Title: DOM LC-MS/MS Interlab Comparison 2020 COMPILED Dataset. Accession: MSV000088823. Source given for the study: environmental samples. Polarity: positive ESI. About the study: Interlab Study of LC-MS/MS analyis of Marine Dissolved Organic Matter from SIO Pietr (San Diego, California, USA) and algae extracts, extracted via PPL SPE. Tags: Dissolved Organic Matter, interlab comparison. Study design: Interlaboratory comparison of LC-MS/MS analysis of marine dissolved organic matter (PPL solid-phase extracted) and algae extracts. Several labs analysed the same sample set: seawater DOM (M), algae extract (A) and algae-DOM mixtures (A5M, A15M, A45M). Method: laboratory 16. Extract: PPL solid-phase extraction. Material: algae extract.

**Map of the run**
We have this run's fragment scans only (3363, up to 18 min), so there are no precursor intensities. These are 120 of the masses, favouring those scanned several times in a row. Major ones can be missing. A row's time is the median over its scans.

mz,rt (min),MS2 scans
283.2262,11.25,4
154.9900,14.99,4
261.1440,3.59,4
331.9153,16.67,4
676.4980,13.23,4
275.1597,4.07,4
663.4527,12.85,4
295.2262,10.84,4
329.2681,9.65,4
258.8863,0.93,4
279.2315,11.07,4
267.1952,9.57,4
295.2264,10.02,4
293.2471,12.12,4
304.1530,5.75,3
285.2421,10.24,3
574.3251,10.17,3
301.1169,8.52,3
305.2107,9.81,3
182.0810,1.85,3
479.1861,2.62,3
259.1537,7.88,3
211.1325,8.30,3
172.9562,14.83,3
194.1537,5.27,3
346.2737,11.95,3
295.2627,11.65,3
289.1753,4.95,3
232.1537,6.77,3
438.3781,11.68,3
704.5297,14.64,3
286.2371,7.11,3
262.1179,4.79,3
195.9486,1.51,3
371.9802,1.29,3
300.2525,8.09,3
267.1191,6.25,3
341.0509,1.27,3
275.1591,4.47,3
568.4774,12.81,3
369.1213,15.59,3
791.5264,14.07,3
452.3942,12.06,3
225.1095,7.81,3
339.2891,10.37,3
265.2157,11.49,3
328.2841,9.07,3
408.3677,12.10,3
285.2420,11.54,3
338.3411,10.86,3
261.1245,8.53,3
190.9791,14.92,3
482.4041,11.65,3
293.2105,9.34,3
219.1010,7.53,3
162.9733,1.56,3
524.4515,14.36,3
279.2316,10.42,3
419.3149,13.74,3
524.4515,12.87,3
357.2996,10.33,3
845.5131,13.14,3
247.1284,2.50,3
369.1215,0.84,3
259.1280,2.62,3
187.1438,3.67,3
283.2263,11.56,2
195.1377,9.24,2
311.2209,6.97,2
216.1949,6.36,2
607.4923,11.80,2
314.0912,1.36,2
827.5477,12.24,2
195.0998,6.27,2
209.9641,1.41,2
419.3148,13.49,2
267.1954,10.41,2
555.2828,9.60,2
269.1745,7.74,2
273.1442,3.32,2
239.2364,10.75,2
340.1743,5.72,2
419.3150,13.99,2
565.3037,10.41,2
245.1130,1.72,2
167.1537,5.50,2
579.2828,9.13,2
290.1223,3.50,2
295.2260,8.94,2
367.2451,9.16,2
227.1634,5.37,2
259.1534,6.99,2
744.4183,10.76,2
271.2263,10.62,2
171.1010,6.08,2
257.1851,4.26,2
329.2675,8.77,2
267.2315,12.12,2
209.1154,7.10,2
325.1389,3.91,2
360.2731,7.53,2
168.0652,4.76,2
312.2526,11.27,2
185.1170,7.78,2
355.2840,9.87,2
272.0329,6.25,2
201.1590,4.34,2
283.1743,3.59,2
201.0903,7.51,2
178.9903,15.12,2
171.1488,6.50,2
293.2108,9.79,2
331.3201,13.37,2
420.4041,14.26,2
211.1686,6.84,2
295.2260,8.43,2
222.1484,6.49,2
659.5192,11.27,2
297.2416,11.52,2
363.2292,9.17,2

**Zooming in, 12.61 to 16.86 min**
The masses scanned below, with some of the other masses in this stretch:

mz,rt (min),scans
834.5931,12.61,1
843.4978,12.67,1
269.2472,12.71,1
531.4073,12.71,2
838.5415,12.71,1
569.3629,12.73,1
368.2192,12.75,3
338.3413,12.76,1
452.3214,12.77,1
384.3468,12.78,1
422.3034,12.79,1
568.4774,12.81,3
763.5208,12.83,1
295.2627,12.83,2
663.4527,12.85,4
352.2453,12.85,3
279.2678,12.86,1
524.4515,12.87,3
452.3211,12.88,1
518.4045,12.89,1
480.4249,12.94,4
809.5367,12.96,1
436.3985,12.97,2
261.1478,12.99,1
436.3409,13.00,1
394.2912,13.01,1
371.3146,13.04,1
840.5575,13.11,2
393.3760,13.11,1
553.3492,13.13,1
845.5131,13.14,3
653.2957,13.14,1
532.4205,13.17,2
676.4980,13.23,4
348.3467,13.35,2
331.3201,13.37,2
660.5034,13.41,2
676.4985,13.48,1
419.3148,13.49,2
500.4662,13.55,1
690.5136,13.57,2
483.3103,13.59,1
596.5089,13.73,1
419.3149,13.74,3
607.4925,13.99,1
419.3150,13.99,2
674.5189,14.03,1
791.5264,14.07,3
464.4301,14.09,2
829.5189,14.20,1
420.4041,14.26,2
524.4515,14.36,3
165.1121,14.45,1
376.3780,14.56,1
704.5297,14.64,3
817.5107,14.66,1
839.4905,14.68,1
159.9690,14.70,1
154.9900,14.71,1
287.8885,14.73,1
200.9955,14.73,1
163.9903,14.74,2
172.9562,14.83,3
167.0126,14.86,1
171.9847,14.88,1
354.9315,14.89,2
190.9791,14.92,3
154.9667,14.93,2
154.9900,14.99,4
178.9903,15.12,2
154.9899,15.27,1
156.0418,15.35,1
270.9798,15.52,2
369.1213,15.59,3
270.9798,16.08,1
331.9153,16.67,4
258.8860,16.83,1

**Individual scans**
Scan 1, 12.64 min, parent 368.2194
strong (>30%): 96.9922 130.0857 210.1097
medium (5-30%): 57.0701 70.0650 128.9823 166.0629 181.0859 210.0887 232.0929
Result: Formula candidates: C16H35NO6P+, score 0.12. Small ions: 130.0857 C6H12NO2+, 70.0650 C4H8N+, 57.0701 C4H9+. Often a marker: 70.0650 (proline immonium); isomers are possible.

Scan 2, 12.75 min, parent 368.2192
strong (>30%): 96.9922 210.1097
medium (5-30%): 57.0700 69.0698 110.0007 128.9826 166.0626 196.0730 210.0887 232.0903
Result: Formula candidates: C16H35NO6P+, score 0.22. Small ions: 69.0698 C5H9+, 57.0700 C4H9+.

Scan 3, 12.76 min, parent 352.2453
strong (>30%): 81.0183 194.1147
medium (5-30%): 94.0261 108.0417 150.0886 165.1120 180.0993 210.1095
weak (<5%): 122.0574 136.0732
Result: C18H35NNaO4+; most likely C18H35NO4 as [M+Na]+. No structure assigned.
Candidates for C18H35NO4 [M+Na]+, with the chance of each:
- CCCCCCCCC1OOC(CCCCCCCC(N)=O)O1 (in silico): 0.19
- none of these: 0.81
Peak formulas, by exact mass:
- 94.0261 C3H5NNaO+
- 108.0417 C4H7NNaO+
- 122.0574 C5H9NNaO+
- 136.0732 C6H11NNaO+
- 150.0886 C7H13NNaO+
- 165.1120 C7H17O4+ (C11H18NNa lost)
- 180.0993 C8H15NNaO2+ (C10H20O2 lost)
- 194.1147 C9H17NNaO2+ (C9H18O2 lost)
- 210.1095 C9H17NNaO3+ (C9H18O lost)

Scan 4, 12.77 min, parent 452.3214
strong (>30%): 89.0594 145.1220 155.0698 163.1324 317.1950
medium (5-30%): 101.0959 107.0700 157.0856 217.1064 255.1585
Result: [M+NH4]+ of C22H42O8, probably Bis[2-(2-butoxyethoxy)ethyl] hexandioate, CCCCOCCOCCOC(=O)CCCCC(=O)OCCOCCOCCCC.
Candidates for C22H42O8 [M+NH4]+, with the chance of each:
- Bis[2-(2-butoxyethoxy)ethyl] hexandioate, CCCCOCCOCCOC(=O)CCCCC(=O)OCCOCCOCCCC: 0.72
- none of these: 0.28
Peak formulas, by exact mass:
- 89.0594 C4H9O2+
- 101.0959 C6H13O+ (*CCOCCCC)
- 107.0700 C4H11O3+
- 145.1220 C8H17O2+ (*CCOCCOCCCC)
- 155.0698 C8H11O3+
- 157.0856 C8H13O3+
- 163.1324 C8H19O3+ (*OCCOCCOCCCC)
- 217.1064 C10H17O5+

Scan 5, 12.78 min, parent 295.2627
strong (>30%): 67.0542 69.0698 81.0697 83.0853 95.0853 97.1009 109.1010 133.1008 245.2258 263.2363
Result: A weak lead: FA 18:1;O methyl ester, C19H36O3, [M+H-H2O]+.
Peak formulas, by exact mass:
- 67.0542 C5H7+
- 69.0698 C5H9+
- 81.0697 C6H9+
- 83.0853 C6H11+
- 95.0853 C7H11+
- 97.1009 C7H13+ (C12H22O2 lost)
- 109.1010 C8H13+ (C11H22O2 lost)
- 133.1008 C10H13+
- 245.2258 C18H29+
- 263.2363 C18H31O+ (CH4O lost)

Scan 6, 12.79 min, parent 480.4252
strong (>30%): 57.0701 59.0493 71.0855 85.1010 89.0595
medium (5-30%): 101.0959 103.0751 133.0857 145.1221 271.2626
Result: Tentatively CCCCCCCCCCCCOCCOCCOCCOCCOCCOCCCC or a related isomer (C26H54O6, [M+NH4]+).
Peak formulas, by exact mass:
- 57.0701 C4H9+
- 59.0493 C3H7O+
- 71.0855 C5H11+
- 85.1010 C6H13+
- 101.0959 C6H13O+
- 103.0751 C5H11O2+
- 145.1221 C8H17O2+

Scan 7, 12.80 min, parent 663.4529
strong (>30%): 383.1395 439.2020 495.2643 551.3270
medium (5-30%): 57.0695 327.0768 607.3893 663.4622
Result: [M+H]+ of C42H63O4P; probably Tris(2,4-di-tert-butylphenyl)phosphate, CC(C)(C)c1ccc(OP(=O)(Oc2ccc(C(C)(C)C)cc2C(C)(C)C)Oc2ccc(C(C)(C)C)cc2C(C)(C)C)c(C(C)(C)C)c1 or a near isomer. Likely class: Organic phosphoric acids and derivatives.
Candidates for C42H63O4P [M+H]+, with the chance of each:
- Tris(2,4-di-tert-butylphenyl)phosphate, CC(C)(C)c1ccc(OP(=O)(Oc2ccc(C(C)(C)C)cc2C(C)(C)C)Oc2ccc(C(C)(C)C)cc2C(C)(C)C)c(C(C)(C)C)c1: 0.46
- tris(3,5-ditert-butylphenyl) phosphate, CC(C)(C)c1cc(OP(=O)(Oc2cc(C(C)(C)C)cc(C(C)(C)C)c2)Oc2cc(C(C)(C)C)cc(C(C)(C)C)c2)cc(C(C)(C)C)c1: 0.05
- tris[2-(2,4,4-trimethylpentan-2-yl)phenyl] phosphate, CC(C)(C)CC(C)(C)c1ccccc1OP(=O)(Oc1ccccc1C(C)(C)CC(C)(C)C)Oc1ccccc1C(C)(C)CC(C)(C)C: 0.05
- none of these: 0.44
Peak formulas, by exact mass:
- 57.0695 C4H9+
- 327.0768 C18H16O4P+
- 383.1395 C22H24O4P+
- 439.2020 C26H32O4P+
- 495.2643 C30H40O4P+ (C12H24 lost)
- 551.3270 C34H48O4P+ (C8H16 lost)
- 607.3893 C38H56O4P+ (C4H8 lost)

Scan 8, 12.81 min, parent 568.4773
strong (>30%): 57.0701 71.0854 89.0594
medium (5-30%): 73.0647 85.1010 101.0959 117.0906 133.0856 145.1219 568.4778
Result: Tentatively CCCCCCCCCCCCOCCOCCOCCOCCOCCOCCOCCOCCCC or a related isomer (C30H62O8, [M+NH4]+). Likely class: Organooxygen compounds.
Peak formulas, by exact mass:
- 57.0701 C4H9+
- 71.0854 C5H11+
- 73.0647 C4H9O+
- 85.1010 C6H13+
- 101.0959 C6H13O+
- 117.0906 C6H13O2+
- 145.1219 C8H17O2+
- 568.4778 C30H66NO8+ precursor

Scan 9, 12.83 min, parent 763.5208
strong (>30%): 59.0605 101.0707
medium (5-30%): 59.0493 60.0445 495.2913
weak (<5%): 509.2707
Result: Small ions: 101.0707 C4H9N2O+, 60.0445 C2H6NO+, 59.0605 C2H7N2+, 59.0493 C3H7O+.

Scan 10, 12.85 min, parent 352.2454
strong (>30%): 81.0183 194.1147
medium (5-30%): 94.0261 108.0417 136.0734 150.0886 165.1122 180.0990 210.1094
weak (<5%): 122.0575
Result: C18H35NNaO4+; most likely C18H35NO4 as [M+Na]+. No structure assigned.
Candidates for C18H35NO4 [M+Na]+, with the chance of each:
- CCCCCCCCC1OOC(CCCCCCCC(N)=O)O1 (in silico): 0.19
- none of these: 0.81
Peak formulas, by exact mass:
- 94.0261 C3H5NNaO+
- 108.0417 C4H7NNaO+
- 136.0734 C6H11NNaO+
- 150.0886 C7H13NNaO+
- 165.1122 C7H17O4+ (C11H18NNa lost)
- 180.0990 C8H15NNaO2+ (C10H20O2 lost)
- 194.1147 C9H17NNaO2+ (C9H18O2 lost)
- 210.1094 C9H17NNaO3+ (C9H18O lost)

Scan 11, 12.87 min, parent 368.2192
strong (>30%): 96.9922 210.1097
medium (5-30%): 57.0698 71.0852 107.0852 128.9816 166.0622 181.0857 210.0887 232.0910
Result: Formula candidates: C16H35NO6P+, score 0.23. Small ions: 107.0852 C8H11+, 71.0852 C5H11+, 57.0698 C4H9+.

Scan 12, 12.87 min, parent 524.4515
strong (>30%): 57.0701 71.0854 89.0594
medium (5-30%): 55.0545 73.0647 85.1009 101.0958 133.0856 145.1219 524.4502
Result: [M+NH4]+ of C28H58O7; probably CCCCCCCCCCCCOCCOCCOCCOCCOCCOCCOCCCC or a near isomer. Likely class: Organooxygen compounds.
Peak formulas, by exact mass:
- 55.0545 C4H7+
- 57.0701 C4H9+
- 71.0854 C5H11+
- 73.0647 C4H9O+
- 85.1009 C6H13+
- 101.0958 C6H13O+
- 145.1219 C8H17O2+
- 524.4502 C28H62NO7+ precursor

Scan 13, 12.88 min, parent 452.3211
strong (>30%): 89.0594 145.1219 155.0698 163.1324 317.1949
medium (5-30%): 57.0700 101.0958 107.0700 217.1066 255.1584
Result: [M+NH4]+ of C22H42O8, probably Bis[2-(2-butoxyethoxy)ethyl] hexandioate, CCCCOCCOCCOC(=O)CCCCC(=O)OCCOCCOCCCC.
Candidates for C22H42O8 [M+NH4]+, with the chance of each:
- Bis[2-(2-butoxyethoxy)ethyl] hexandioate, CCCCOCCOCCOC(=O)CCCCC(=O)OCCOCCOCCCC: 0.71
- none of these: 0.29
Peak formulas, by exact mass:
- 57.0700 C4H9+ (*CCCC)
- 89.0594 C4H9O2+
- 101.0958 C6H13O+ (*CCOCCCC)
- 107.0700 C4H11O3+
- 145.1219 C8H17O2+ (*CCOCCOCCCC)
- 155.0698 C8H11O3+
- 163.1324 C8H19O3+ (*OCCOCCOCCCC)
- 217.1066 C10H17O5+

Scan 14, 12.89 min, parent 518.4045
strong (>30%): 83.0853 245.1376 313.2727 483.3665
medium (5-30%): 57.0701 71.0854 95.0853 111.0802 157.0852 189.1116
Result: Ion formula probably C28H56NO7+.
Peak formulas, by exact mass:
- 57.0701 C4H9+
- 71.0854 C5H11+
- 83.0853 C6H11+
- 95.0853 C7H11+
- 111.0802 C7H11O+
- 157.0852 C8H13O3+
- 189.1116 C9H17O4+
- 245.1376 C12H21O5+
- 313.2727 C19H37O3+
- 483.3665 C28H51O6+ (H2O + NH3 lost)

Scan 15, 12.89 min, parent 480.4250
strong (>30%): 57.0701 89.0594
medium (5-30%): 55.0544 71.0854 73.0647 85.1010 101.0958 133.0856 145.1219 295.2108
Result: Tentatively CCCCCCCCCCCCOCCOCCOCCOCCOCCOCCCC or a related isomer (C26H54O6, [M+NH4]+). Likely class: Organooxygen compounds.
Peak formulas, by exact mass:
- 55.0544 C4H7+
- 57.0701 C4H9+
- 71.0854 C5H11+
- 73.0647 C4H9O+
- 85.1010 C6H13+
- 101.0958 C6H13O+
- 145.1219 C8H17O2+
- 295.2108 C14H31O6+ (C12H27N lost)

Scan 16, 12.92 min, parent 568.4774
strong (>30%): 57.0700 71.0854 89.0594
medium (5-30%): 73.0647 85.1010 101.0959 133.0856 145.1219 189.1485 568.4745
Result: Tentatively CCCCCCCCCCCCOCCOCCOCCOCCOCCOCCOCCOCCCC or a related isomer (C30H62O8, [M+NH4]+). Likely class: Organooxygen compounds.
Peak formulas, by exact mass:
- 57.0700 C4H9+
- 71.0854 C5H11+
- 73.0647 C4H9O+
- 85.1010 C6H13+
- 101.0959 C6H13O+
- 145.1219 C8H17O2+
- 189.1485 C10H21O3+
- 568.4745 C30H66NO8+ precursor

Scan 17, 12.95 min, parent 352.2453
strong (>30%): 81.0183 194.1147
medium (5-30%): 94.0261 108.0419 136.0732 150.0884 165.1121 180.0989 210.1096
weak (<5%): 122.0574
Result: C18H35NNaO4+; most likely C18H35NO4 as [M+Na]+. No structure assigned.
Candidates for C18H35NO4 [M+Na]+, with the chance of each:
- CCCCCCCCC1OOC(CCCCCCCC(N)=O)O1 (in silico): 0.19
- none of these: 0.81
Peak formulas, by exact mass:
- 94.0261 C3H5NNaO+
- 108.0419 C4H7NNaO+
- 122.0574 C5H9NNaO+
- 136.0732 C6H11NNaO+
- 150.0884 C7H13NNaO+
- 165.1121 C7H17O4+ (C11H18NNa lost)
- 180.0989 C8H15NNaO2+ (C10H20O2 lost)
- 194.1147 C9H17NNaO2+ (C9H18O2 lost)
- 210.1096 C9H17NNaO3+ (C9H18O lost)

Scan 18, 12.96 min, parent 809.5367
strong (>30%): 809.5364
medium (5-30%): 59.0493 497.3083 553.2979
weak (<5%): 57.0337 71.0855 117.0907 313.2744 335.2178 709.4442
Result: Small ions: 117.0907 C6H13O2+, 71.0855 C5H11+, 59.0493 C3H7O+, 57.0337 C3H5O+.

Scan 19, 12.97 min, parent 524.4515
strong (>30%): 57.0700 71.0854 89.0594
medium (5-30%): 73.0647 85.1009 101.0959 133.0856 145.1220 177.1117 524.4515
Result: [M+NH4]+ of C28H58O7; probably CCCCCCCCCCCCOCCOCCOCCOCCOCCOCCOCCCC or a near isomer. Likely class: Organooxygen compounds.
Peak formulas, by exact mass:
- 57.0700 C4H9+
- 71.0854 C5H11+
- 73.0647 C4H9O+
- 85.1009 C6H13+
- 101.0959 C6H13O+
- 145.1220 C8H17O2+
- 524.4515 C28H62NO7+ precursor

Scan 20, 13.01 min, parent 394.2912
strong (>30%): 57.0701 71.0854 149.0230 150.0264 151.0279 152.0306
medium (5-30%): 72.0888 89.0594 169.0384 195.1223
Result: Small ions: 89.0594 C4H9O2+, 71.0854 C5H11+, 57.0701 C4H9+.

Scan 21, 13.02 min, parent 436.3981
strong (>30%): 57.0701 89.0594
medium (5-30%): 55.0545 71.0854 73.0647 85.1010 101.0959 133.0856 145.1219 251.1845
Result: Tentatively 1-[2-[2-[2-(2-butoxyethoxy)ethoxy]ethoxy]ethoxy]dodecane, CCCCCCCCCCCCOCCOCCOCCOCCOCCCC or a related isomer (C24H50O5, [M+NH4]+). Likely class: Organooxygen compounds.
Peak formulas, by exact mass:
- 55.0545 C4H7+
- 57.0701 C4H9+
- 71.0854 C5H11+
- 73.0647 C4H9O+
- 85.1010 C6H13+
- 101.0959 C6H13O+
- 145.1219 C8H17O2+
- 251.1845 C12H27O5+ (C12H27N lost)

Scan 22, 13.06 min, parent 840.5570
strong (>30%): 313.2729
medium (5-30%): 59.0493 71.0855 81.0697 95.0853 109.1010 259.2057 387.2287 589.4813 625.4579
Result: Small ions: 109.1010 C8H13+, 95.0853 C7H11+, 81.0697 C6H9+, 71.0855 C5H11+, 59.0493 C3H7O+.

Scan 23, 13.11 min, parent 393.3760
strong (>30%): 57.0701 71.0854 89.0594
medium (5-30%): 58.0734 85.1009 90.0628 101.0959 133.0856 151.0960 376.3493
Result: C22H50NO4+; most likely C22H46O4 as [M+NH4]+. No structure assigned. The selected precursor is its M+1 isotope peak.

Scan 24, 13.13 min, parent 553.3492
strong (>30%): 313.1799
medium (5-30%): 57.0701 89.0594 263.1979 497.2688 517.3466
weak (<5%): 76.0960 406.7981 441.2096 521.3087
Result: The ion is C29H54KO7+. This ion alone may not settle the call.

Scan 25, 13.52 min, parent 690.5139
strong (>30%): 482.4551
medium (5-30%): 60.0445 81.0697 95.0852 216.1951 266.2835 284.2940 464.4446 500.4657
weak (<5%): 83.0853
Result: Likely the lipid HexCer 31:1;O4 (C37H71NO10, [M+H]+).
Peak formulas, by exact mass:
- 60.0445 C2H6NO+
- 81.0697 C6H9+
- 83.0853 C6H11+
- 95.0852 C7H11+
- 216.1951 C12H26NO2+
- 266.2835 C18H36N+
- 284.2940 C18H38NO+
- 464.4446 C30H58NO2+
- 482.4551 C30H60NO3+
- 500.4657 C30H62NO4+ (C7H10O6 lost)

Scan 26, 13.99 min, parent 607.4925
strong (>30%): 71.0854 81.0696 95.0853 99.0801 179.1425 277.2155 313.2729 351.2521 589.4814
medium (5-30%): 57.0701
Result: Ion formula probably C37H67O6+.
Peak formulas, by exact mass:
- 57.0701 C4H9+
- 71.0854 C5H11+
- 81.0696 C6H9+
- 95.0853 C7H11+
- 99.0801 C6H11O+
- 179.1425 C12H19O+
- 277.2155 C18H29O2+
- 313.2729 C19H37O3+
- 351.2521 C21H35O4+
- 589.4814 C37H65O5+ (H2O lost)

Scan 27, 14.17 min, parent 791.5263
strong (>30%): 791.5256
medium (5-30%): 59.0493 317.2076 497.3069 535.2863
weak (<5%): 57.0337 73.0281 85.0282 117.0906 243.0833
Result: Ion formula probably C43H76NaO11+.
Peak formulas, by exact mass:
- 57.0337 C3H5O+
- 59.0493 C3H7O+
- 73.0281 C3H5O2+
- 85.0282 C4H5O2+
- 117.0906 C6H13O2+
- 243.0833 C9H16NaO6+
- 317.2076 C18H30NaO3+
- 497.3069 C25H46NaO8+
- 535.2863 C27H44NaO9+
- 791.5256 C43H76NaO11+ precursor

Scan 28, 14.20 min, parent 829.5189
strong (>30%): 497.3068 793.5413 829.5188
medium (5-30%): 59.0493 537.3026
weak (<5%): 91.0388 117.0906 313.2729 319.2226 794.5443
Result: Precursor loses HCl to 793.5413. Small ions: 59.0493 C3H7O+.

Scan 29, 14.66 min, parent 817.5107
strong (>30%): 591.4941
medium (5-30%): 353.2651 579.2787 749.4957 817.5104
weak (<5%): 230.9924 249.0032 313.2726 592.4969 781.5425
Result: A weak lead: SQDG 32:0, C41H78O12S, [M+Na]+.
Peak formulas, by exact mass:
- 353.2651 C19H38NaO4+
- 579.2787 C25H48NaO11S+
- 817.5104 C41H78NaO12S+ precursor

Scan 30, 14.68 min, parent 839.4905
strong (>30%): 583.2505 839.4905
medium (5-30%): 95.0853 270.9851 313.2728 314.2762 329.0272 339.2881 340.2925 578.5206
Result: Appears at about the same time as scan 29, and together they fit one molecule, C41H78O12S, as [M+Na]+ there and [M+2Na-H]+ here. Going by this scan only: Small ions: 95.0853 C7H11+.

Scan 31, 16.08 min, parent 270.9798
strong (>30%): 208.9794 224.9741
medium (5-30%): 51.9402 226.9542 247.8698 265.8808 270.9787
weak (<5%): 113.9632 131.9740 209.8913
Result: Likely inorganic or metal-containing ion.

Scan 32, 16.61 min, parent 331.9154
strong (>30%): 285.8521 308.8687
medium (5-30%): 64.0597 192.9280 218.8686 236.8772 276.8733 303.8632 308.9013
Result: Likely inorganic or metal-containing ion.

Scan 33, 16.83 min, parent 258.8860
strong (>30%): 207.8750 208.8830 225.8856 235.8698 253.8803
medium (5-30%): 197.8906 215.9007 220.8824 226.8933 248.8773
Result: Likely inorganic or metal-containing ion.

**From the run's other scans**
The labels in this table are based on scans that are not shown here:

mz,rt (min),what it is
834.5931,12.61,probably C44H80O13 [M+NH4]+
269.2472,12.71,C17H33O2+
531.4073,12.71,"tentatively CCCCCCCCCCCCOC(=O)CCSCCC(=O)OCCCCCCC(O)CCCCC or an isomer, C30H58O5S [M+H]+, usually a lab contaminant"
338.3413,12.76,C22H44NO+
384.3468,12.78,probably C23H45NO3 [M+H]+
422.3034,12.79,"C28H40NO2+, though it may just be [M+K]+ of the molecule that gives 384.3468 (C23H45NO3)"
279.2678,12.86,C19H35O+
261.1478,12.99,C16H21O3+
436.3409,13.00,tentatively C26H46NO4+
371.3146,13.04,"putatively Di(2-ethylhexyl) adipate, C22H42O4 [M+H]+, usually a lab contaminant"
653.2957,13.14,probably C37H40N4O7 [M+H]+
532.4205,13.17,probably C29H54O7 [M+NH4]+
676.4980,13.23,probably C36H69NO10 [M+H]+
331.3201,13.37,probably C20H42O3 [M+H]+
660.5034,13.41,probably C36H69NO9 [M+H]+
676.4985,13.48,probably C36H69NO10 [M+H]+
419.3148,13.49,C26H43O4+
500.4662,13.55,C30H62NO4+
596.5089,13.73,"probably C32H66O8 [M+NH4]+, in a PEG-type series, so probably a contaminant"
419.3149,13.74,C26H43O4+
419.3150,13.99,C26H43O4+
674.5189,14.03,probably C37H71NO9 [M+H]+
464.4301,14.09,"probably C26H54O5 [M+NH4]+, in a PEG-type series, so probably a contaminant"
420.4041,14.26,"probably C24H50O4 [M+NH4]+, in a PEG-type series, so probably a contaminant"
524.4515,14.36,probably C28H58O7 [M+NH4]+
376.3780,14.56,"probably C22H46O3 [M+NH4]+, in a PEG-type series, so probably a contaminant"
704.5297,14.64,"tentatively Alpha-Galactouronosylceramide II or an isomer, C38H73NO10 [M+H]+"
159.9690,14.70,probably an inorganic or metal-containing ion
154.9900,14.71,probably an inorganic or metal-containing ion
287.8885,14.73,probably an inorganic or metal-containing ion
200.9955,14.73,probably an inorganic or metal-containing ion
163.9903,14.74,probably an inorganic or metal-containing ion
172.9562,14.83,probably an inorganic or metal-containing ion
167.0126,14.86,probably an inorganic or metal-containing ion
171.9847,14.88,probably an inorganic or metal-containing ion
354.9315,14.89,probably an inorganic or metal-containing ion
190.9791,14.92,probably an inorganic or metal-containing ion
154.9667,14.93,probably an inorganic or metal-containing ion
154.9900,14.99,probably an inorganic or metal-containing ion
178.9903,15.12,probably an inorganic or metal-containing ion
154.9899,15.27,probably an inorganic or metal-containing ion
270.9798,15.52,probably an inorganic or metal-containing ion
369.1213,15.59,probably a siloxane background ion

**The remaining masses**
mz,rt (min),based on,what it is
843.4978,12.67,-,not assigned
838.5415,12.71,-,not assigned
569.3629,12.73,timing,"probably [M+K]+ of the molecule that gives 531.4073 (tentatively CCCCCCCCCCCCOC(=O)CCSCCC(=O)OCCCCCCC(O)CCCCC or an isomer), usually a lab contaminant"
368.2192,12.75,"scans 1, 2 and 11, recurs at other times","not assigned (perhaps background, or a peak's tail)"
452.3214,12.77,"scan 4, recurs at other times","likely Bis[2-(2-butoxyethoxy)ethyl] hexandioate, C22H42O8 [M+NH4]+, usually a lab contaminant (perhaps background, or a peak's tail)"
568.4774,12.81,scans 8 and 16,"tentatively CCCCCCCCCCCCOCCOCCOCCOCCOCCOCCOCCOCCCC or an isomer, C30H62O8 [M+NH4]+, usually a lab contaminant"
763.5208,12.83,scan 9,not assigned
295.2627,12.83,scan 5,"tentatively FA 18:1;O methyl ester, C19H36O3 [M+H-H2O]+"
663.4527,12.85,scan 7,"likely Tris(2,4-di-tert-butylphenyl)phosphate or an isomer, C42H63O4P [M+H]+, usually a lab contaminant"
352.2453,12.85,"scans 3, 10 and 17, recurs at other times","probably C18H35NO4 [M+Na]+ (perhaps background, or a peak's tail)"
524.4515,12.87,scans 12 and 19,"likely CCCCCCCCCCCCOCCOCCOCCOCCOCCOCCOCCCC or an isomer, C28H58O7 [M+NH4]+, usually a lab contaminant"
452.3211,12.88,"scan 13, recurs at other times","likely Bis[2-(2-butoxyethoxy)ethyl] hexandioate, C22H42O8 [M+NH4]+, usually a lab contaminant (perhaps background, or a peak's tail)"
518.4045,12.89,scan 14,tentatively C28H56NO7+
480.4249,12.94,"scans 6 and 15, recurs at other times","tentatively CCCCCCCCCCCCOCCOCCOCCOCCOCCOCCCC or an isomer, C26H54O6 [M+NH4]+, usually a lab contaminant (perhaps background, or a peak's tail)"
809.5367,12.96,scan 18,not assigned
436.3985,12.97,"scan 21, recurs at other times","tentatively 1-[2-[2-[2-(2-butoxyethoxy)ethoxy]ethoxy]ethoxy]dodecane or an isomer, C24H50O5 [M+NH4]+, usually a lab contaminant (perhaps background, or a peak's tail)"
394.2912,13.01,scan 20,not assigned
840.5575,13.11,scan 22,not assigned
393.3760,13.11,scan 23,perhaps an isotope peak of C22H50NO4+
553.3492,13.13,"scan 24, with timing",probably [M+K]+ of the molecule that gives 532.4205 (C29H54O7)
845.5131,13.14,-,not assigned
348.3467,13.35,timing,probably [M+NH4]+ of the molecule that gives 331.3201 (C20H42O3)
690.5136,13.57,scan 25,"likely HexCer 31:1;O4, C37H71NO10 [M+H]+"
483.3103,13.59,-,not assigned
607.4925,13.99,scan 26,tentatively C37H67O6+
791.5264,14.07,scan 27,tentatively C43H76NaO11+
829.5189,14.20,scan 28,not assigned
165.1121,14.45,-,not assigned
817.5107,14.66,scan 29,"tentatively SQDG 32:0, C41H78O12S [M+Na]+"
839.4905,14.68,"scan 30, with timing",probably [M+2Na-H]+ of the molecule that gives 817.5107 (tentatively SQDG 32:0)
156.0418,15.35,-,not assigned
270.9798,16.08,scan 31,probably an inorganic or metal-containing ion
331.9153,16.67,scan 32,probably an inorganic or metal-containing ion
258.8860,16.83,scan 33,probably an inorganic or metal-containing ion

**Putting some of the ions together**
- At 12.71 min, 2 masses probably come from one molecule, tentatively CCCCCCCCCCCCOC(=O)CCSCCC(=O)OCCCCCCC(O)CCCCC or an isomer (C30H58O5S), usually a lab contaminant: 531.4073 [M+H]+ and 569.3629 [M+K]+.
- At 13.17 min, 2 masses probably come from one molecule, C29H54O7: 532.4205 [M+NH4]+ and 553.3492 [M+K]+.
- At 13.37 min, 2 masses probably come from one molecule, C20H42O3: 331.3201 [M+H]+ and 348.3467 [M+NH4]+.
- At 14.66 min, 2 masses probably come from one molecule, tentatively SQDG 32:0 (C41H78O12S): 817.5107 [M+Na]+ and 839.4905 [M+2Na-H]+.